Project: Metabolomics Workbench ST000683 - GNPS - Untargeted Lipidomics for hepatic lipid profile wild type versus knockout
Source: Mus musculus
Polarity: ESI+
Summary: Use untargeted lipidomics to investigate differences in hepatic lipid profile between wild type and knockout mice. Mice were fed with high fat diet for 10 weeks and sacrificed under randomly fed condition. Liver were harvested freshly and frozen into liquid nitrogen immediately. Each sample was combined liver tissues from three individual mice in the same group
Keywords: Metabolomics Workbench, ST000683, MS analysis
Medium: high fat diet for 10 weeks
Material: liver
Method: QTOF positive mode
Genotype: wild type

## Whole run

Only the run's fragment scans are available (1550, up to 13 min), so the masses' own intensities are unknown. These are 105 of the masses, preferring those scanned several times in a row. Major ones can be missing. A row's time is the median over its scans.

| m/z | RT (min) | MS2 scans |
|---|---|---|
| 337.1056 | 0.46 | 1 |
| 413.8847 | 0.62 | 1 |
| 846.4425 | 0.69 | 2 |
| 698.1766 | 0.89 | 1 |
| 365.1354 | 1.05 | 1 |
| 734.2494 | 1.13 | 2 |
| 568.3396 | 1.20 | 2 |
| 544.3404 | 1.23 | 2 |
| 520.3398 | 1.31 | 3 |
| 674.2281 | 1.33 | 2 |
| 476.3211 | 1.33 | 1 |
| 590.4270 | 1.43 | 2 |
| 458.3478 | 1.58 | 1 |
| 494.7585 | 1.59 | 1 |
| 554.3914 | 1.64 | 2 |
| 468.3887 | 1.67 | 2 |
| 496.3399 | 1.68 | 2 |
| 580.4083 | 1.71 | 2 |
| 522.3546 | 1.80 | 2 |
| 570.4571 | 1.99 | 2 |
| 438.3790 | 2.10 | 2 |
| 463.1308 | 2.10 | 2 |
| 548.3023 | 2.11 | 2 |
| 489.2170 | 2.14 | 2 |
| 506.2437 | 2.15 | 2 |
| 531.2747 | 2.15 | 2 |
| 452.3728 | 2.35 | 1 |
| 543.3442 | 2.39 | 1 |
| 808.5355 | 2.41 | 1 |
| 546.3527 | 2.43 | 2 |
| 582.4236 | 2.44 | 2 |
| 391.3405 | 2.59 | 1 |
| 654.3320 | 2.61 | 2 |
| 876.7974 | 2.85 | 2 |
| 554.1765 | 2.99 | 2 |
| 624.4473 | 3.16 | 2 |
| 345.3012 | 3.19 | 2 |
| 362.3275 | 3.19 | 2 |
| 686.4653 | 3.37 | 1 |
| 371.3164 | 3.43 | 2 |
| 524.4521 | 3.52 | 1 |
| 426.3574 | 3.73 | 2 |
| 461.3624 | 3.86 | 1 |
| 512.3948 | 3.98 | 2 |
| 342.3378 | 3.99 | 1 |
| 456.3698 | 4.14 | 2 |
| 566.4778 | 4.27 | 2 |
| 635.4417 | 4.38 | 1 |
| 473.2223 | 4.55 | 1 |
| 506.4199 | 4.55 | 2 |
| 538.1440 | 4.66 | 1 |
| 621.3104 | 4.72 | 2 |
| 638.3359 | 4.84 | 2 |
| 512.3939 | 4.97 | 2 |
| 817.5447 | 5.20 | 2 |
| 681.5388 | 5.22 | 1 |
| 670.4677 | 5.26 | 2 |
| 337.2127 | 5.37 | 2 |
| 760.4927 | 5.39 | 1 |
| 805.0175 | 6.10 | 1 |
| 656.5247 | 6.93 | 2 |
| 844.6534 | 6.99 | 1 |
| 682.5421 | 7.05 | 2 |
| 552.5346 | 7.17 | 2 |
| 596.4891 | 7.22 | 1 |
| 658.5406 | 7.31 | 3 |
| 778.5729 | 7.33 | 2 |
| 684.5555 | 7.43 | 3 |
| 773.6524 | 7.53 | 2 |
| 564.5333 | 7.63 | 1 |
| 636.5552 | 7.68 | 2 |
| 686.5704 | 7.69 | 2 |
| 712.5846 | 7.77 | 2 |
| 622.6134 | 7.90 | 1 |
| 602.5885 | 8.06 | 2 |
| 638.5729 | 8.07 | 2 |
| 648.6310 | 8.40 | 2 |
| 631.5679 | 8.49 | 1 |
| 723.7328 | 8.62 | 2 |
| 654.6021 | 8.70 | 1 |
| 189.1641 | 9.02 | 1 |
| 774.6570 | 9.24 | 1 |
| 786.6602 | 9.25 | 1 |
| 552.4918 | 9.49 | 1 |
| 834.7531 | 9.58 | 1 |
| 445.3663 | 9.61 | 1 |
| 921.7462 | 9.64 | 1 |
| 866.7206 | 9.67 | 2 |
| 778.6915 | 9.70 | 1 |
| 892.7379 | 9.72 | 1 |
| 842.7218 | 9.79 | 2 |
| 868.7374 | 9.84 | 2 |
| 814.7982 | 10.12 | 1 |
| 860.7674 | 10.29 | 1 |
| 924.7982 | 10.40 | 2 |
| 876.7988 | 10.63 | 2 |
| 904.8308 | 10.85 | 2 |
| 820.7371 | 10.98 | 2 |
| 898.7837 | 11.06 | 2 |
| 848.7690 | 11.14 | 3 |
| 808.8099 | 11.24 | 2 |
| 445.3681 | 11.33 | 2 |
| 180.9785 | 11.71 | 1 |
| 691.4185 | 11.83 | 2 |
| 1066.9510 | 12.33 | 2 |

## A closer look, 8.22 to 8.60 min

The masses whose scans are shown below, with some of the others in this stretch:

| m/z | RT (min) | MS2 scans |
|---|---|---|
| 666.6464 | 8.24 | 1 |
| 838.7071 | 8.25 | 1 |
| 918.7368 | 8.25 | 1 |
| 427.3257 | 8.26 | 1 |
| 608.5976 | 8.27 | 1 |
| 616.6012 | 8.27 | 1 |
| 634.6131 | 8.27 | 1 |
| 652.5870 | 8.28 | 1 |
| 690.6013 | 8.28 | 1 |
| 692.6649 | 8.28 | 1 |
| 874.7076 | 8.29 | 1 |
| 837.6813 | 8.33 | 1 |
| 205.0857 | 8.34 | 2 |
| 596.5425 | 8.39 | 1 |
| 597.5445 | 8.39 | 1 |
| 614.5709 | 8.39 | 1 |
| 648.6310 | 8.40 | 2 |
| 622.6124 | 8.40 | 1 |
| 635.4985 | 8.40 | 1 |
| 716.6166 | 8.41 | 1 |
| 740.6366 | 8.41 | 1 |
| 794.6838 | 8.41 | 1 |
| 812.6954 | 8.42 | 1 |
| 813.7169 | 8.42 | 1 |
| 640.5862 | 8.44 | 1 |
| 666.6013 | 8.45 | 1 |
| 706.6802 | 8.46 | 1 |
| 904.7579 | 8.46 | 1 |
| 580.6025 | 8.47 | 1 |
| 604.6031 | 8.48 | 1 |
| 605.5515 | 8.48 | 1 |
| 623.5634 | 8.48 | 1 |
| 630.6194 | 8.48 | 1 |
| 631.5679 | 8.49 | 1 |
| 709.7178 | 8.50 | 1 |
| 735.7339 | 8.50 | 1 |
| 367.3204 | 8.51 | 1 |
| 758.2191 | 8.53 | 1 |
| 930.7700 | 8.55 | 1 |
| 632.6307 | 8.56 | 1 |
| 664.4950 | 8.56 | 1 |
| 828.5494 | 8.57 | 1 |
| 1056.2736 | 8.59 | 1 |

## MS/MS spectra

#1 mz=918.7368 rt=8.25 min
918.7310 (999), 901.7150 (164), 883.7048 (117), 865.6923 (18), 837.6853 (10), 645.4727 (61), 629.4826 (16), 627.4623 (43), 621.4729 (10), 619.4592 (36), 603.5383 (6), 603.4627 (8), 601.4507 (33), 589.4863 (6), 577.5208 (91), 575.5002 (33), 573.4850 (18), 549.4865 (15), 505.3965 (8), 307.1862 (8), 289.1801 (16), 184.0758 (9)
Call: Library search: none. No confident formula. Mass differences fit NH3 to 901.7150, H2O + NH3 to 883.7048.

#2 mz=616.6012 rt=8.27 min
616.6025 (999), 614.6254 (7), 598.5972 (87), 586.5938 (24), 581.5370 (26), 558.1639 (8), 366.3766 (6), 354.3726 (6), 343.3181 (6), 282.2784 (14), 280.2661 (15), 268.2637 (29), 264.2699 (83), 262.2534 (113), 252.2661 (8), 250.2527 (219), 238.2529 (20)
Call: Ion formula C41H78NO2+; adduct and structure open. Likely class: Fatty Acyls.
Peak assignments:
  616.6025 C41H78NO2+ precursor
  586.5938 C40H76NO+
  282.2784 C18H36NO+
  268.2637 C17H34NO+
  264.2699 C18H34N+
  262.2534 C18H32N+
  250.2527 C17H32N+
  238.2529 C16H32N+

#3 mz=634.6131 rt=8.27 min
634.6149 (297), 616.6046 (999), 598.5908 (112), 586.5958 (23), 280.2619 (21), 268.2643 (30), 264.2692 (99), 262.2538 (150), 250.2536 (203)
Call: Likely formula C41H79NO3 ([M+H]+, ion C41H80NO3+).
Peak assignments:
  634.6149 C41H80NO3+ precursor
  616.6046 C41H78NO2+
  598.5908 C41H76NO+
  264.2692 C18H34N+
  262.2538 C18H32N+
  250.2536 C17H32N+

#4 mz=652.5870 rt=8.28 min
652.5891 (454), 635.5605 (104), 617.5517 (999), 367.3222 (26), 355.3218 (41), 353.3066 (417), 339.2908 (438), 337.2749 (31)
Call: Lipid: DG 18:1_19:1 (C40H74O5, [M+NH4]+).
Peak assignments:
  652.5891 C40H78NO5+ precursor
  635.5605 C40H75O5+
  617.5517 C40H73O4+
  355.3218 C22H43O3+
  353.3066 C22H41O3+
  339.2908 C21H39O3+

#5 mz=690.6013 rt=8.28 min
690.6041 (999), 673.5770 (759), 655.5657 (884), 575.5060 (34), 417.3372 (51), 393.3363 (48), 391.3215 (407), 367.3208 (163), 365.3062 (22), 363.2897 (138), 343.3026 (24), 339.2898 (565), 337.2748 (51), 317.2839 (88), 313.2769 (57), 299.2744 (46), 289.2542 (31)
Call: [M+NH4]+ of DG 40:4, C43H76O5 (rule-based lipid annotation).
Peak assignments:
  690.6041 C43H80NO5+ precursor
  673.5770 C43H77O5+
  655.5657 C43H75O4+
  417.3372 C27H45O3+
  393.3363 C25H45O3+
  391.3215 C25H43O3+
  367.3208 C23H43O3+
  363.2897 C23H39O3+
  339.2898 C21H39O3+
  337.2748 C21H37O3+
  317.2839 C22H37O+
  299.2744 C22H35+

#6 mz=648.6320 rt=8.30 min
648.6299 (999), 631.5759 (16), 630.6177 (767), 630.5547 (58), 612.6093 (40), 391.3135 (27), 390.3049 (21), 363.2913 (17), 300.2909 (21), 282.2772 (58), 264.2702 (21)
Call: A weak lead: Cer 42:2;O2, C42H81NO3, [M+H]+.
Peak assignments:
  648.6299 C42H82NO3+ precursor
  630.6177 C42H80NO2+
  612.6093 C42H78NO+

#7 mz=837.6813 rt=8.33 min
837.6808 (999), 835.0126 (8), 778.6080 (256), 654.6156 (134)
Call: [M+Na]+ of SM 42:1;O2, C47H95N2O6P.
Peak assignments:
  837.6808 C47H95N2NaO6P+ precursor
  778.6080 C44H86NNaO6P+

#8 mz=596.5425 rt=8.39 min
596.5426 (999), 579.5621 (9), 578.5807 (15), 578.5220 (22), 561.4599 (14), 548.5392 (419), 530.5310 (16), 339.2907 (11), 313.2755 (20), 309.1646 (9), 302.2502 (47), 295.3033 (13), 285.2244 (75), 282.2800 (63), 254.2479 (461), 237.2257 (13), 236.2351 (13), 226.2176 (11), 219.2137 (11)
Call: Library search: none. Candidate ion formulas, none certain: C40H70NO2+, score 0.30. Mass differences fit CH4S to 548.5392.

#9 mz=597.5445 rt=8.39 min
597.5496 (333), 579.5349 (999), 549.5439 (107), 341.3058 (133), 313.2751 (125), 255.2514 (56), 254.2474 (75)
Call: Likely formula C37H72O5 ([M+H]+, ion C37H73O5+). Likely class: Glycerolipids.
Peak assignments:
  597.5496 C37H73O5+ precursor
  579.5349 C37H71O4+
  341.3058 C21H41O3+
  313.2751 C19H37O3+

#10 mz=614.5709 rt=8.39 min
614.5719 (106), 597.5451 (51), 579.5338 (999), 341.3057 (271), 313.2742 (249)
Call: Elutes with scan 9, and together they fit one molecule, C37H72O5, as [M+H]+ there and [M+NH4]+ here. The fragments point to diacylglycerol: DG 16:0_18:0, C37H72O5, [M+NH4]+.
Peak assignments:
  614.5719 C37H76NO5+ precursor
  597.5451 C37H73O5+
  579.5338 C37H71O4+
  341.3057 C21H41O3+
  313.2742 C19H37O3+

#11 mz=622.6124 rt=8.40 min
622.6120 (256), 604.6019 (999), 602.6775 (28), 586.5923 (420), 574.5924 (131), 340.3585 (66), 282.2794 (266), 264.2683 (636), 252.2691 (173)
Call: The fragments point to ceramide: Cer 18:1;O2/22:0, C40H79NO3, [M+H]+.
Peak assignments:
  622.6120 C40H80NO3+ precursor
  604.6019 C40H78NO2+
  586.5923 C40H76NO+
  574.5924 C39H76NO+
  340.3585 C22H46NO+
  282.2794 C18H36NO+
  264.2683 C18H34N+
  252.2691 C17H34N+

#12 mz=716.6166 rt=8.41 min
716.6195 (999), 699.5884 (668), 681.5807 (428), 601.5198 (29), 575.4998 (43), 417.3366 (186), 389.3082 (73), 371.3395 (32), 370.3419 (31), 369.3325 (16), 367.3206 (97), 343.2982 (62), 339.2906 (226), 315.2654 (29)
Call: Fragments are those of a diacylglycerol. Mass fits DG 42:5, C45H78O5, as [M+NH4]+.
Peak assignments:
  716.6195 C45H82NO5+ precursor
  699.5884 C45H79O5+
  681.5807 C45H77O4+
  601.5198 C39H69O4+
  417.3366 C27H45O3+
  367.3206 C23H43O3+
  343.2982 C24H39O+
  339.2906 C21H39O3+

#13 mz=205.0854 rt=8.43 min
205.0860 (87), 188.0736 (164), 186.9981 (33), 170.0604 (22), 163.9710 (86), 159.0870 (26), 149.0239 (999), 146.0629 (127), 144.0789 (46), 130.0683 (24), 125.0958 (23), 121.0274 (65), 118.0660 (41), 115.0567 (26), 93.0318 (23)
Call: Tentatively Monobutyl phthalate, CCCCOC(=O)c1ccccc1C(=O)O or a related isomer (C12H14O4, [M+H-H2O]+). Likely class: Benzene and substituted derivatives.
Chance of each structure for C12H14O4 [M+H-H2O]+:
  Monobutyl phthalate, CCCCOC(=O)c1ccccc1C(=O)O 0.35
  none of these 0.65
Peak assignments:
  205.0860 C12H13O3+ precursor
  149.0239 C8H5O3+

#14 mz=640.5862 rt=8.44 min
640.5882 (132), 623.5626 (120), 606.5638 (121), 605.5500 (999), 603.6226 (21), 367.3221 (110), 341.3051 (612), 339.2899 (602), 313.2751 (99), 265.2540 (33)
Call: Fragments are those of a diacylglycerol. Mass fits DG 18:0_18:1, C39H74O5, as [M+NH4]+.
Peak assignments:
  640.5882 C39H78NO5+ precursor
  623.5626 C39H75O5+
  605.5500 C39H73O4+
  367.3221 C23H43O3+
  341.3051 C21H41O3+
  339.2899 C21H39O3+
  313.2751 C19H37O3+

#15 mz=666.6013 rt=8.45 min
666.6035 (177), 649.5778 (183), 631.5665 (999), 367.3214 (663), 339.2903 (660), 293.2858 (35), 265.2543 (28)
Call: Fragments are those of a diacylglycerol. Mass fits DG 18:1_20:1, C41H76O5, as [M+NH4]+. Double-bond positions are not determined.
Peak assignments:
  666.6035 C41H80NO5+ precursor
  649.5778 C41H77O5+
  631.5665 C41H75O4+
  367.3214 C23H43O3+
  339.2903 C21H39O3+

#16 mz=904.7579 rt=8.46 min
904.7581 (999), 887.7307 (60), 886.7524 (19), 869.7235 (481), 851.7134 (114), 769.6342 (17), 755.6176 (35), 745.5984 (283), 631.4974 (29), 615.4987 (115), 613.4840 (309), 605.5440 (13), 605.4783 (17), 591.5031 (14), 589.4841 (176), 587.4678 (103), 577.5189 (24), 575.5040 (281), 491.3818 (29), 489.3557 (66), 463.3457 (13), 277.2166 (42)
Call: Likely formula C55H98O8 ([M+NH4]+, ion C55H102NO8+). Likely class: Glycerolipids.
Peak assignments:
  904.7581 C55H102NO8+ precursor
  887.7307 C55H99O8+
  869.7235 C55H97O7+
  851.7134 C55H95O6+
  745.5984 C46H81O7+
  631.4974 C39H67O6+
  615.4987 C39H67O5+
  589.4841 C37H65O5+
  587.4678 C37H63O5+
  577.5189 C37H69O4+
  575.5040 C37H67O4+
  489.3557 C30H49O5+
  277.2166 C18H29O2+

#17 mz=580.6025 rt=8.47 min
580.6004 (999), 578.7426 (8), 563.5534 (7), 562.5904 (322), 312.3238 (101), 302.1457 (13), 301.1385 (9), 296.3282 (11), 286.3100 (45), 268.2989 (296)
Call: Likely formula C38H77NO2 ([M+H]+, ion C38H78NO2+).
Chance of each structure for C38H77NO2 [M+H]+:
  N-[(2S,3R)-3-hydroxyoctadecan-2-yl]icosanamide, CCCCCCCCCCCCCCCCCCCC(=O)NC(C)C(O)CCCCCCCCCCCCCCC 0.29
  N-(1-hydroxyoctadecan-2-yl)icosanamide, CCCCCCCCCCCCCCCCCCCC(=O)NC(CO)CCCCCCCCCCCCCCCC 0.10
  none of these 0.61
Peak assignments:
  580.6004 C38H78NO2+ precursor
  562.5904 C38H76NO+
  286.3100 C18H40NO+
  268.2989 C18H38N+

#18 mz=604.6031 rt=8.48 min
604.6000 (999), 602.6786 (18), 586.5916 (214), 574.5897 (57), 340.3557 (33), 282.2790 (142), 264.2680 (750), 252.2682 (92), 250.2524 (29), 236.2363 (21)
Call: Elutes with scan 11, and together they fit one molecule, C40H79NO3, as [M+H]+ there and [M+H-H2O]+ here. That would make the ion C40H78NO2+.
Peak assignments:
  604.6000 C40H78NO2+ precursor
  586.5916 C40H76NO+
  574.5897 C39H76NO+
  340.3557 C22H46NO+
  282.2790 C18H36NO+
  264.2680 C18H34N+
  252.2682 C17H34N+

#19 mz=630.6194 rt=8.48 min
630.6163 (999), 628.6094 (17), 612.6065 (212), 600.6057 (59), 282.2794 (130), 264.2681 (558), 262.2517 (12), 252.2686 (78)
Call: Ion formula C42H80NO2+; adduct and structure open.
Peak assignments:
  612.6065 C42H78NO+
  600.6057 C41H78NO+
  282.2794 C18H36NO+
  264.2681 C18H34N+
  252.2686 C17H34N+

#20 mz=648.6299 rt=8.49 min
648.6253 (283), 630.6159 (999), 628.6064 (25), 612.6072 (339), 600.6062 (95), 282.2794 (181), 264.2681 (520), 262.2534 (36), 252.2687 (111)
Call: Cer 18:1;O2/24:1, C42H81NO3, [M+H]+; ceramide by its class-specific fragments.
Peak assignments:
  648.6253 C42H82NO3+ precursor
  630.6159 C42H80NO2+
  612.6072 C42H78NO+
  600.6062 C41H78NO+
  282.2794 C18H36NO+
  264.2681 C18H34N+
  252.2687 C17H34N+

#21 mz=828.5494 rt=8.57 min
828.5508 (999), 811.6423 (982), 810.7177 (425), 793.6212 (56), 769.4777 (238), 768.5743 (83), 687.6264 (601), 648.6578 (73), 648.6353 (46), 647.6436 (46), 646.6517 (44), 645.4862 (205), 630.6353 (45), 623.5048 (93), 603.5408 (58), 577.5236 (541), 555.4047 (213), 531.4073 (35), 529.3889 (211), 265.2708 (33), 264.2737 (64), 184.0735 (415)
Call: Tentative composition C46H80NNaO8P+.

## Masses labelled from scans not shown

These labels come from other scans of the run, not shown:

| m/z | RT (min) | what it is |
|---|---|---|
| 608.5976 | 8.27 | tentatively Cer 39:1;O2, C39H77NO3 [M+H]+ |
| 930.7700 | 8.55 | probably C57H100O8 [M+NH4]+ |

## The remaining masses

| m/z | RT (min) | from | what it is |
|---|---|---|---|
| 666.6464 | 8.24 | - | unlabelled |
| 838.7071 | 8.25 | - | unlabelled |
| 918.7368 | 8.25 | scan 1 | unlabelled |
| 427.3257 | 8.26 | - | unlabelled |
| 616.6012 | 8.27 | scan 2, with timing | probably [M+H-H2O]+ of the molecule that gives 634.6131 (C41H79NO3) |
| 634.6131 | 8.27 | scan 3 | probably C41H79NO3 [M+H]+ |
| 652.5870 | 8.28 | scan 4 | DG 18:1_19:1, C40H74O5 [M+NH4]+ |
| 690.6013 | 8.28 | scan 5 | DG 40:4, C43H76O5 [M+NH4]+ |
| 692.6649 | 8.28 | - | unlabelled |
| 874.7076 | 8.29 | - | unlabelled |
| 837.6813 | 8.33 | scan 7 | SM 42:1;O2, C47H95N2O6P [M+Na]+ |
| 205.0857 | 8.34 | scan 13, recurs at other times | tentatively Monobutyl phthalate or an isomer, C12H14O4 [M+H-H2O]+, usually a lab contaminant (perhaps background, or a peak's tail) |
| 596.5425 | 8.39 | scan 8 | unlabelled |
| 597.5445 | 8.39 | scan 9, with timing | probably [M+H]+ of the molecule that gives 614.5709 (DG 16:0_18:0) |
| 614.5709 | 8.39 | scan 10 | DG 16:0_18:0, C37H72O5 [M+NH4]+ |
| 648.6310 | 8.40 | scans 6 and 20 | Cer 18:1;O2/24:1, C42H81NO3 [M+H]+ |
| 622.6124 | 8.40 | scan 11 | Cer 18:1;O2/22:0, C40H79NO3 [M+H]+ |
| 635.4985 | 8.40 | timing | probably [M+K]+ of the molecule that gives 614.5709 (DG 16:0_18:0) |
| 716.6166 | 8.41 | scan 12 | DG 42:5, C45H78O5 [M+NH4]+ |
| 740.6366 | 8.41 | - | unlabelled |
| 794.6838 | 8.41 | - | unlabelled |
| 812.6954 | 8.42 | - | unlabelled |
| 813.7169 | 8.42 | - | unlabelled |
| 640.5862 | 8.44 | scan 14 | DG 18:0_18:1, C39H74O5 [M+NH4]+ |
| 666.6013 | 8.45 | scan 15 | DG 18:1_20:1, C41H76O5 [M+NH4]+ |
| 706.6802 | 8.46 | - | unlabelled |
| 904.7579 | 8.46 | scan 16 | probably C55H98O8 [M+NH4]+ |
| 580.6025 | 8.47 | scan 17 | probably C38H77NO2 [M+H]+ |
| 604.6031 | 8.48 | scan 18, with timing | probably [M+H-H2O]+ of the molecule that gives 622.6124 (Cer 18:1;O2/22:0) |
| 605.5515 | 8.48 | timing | probably [M+H-H2O]+ of the molecule that gives 640.5862 (DG 18:0_18:1) |
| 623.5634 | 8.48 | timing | probably [M+H]+ of the molecule that gives 640.5862 (DG 18:0_18:1) |
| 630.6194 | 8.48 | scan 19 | C42H80NO2+ |
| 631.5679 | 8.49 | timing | probably [M+H-H2O]+ of the molecule that gives 666.6013 (DG 18:1_20:1) |
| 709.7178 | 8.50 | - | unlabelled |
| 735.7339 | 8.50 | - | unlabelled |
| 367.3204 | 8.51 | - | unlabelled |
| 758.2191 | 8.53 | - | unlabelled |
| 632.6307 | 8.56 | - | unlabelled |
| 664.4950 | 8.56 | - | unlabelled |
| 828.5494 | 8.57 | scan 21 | tentatively C46H80NNaO8P+ |
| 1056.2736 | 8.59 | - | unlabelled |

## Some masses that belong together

- At 8.27 min, 2 masses probably come from one molecule, C41H79NO3: 634.6131 [M+H]+ and 616.6012 [M+H-H2O]+.
- At 8.39 min, 3 masses probably come from one molecule, DG 16:0_18:0 (C37H72O5): 614.5709 [M+NH4]+, 597.5445 [M+H]+ and 635.4985 [M+K]+.
- At 8.40 min, 2 masses probably come from one molecule, Cer 18:1;O2/22:0 (C40H79NO3): 622.6124 [M+H]+ and 604.6031 [M+H-H2O]+.
- At 8.44 min, 3 masses probably come from one molecule, DG 18:0_18:1 (C39H74O5): 640.5862 [M+NH4]+, 623.5634 [M+H]+ and 605.5515 [M+H-H2O]+.
- At 8.45 min, 2 masses probably come from one molecule, DG 18:1_20:1 (C41H76O5): 666.6013 [M+NH4]+ and 631.5679 [M+H-H2O]+.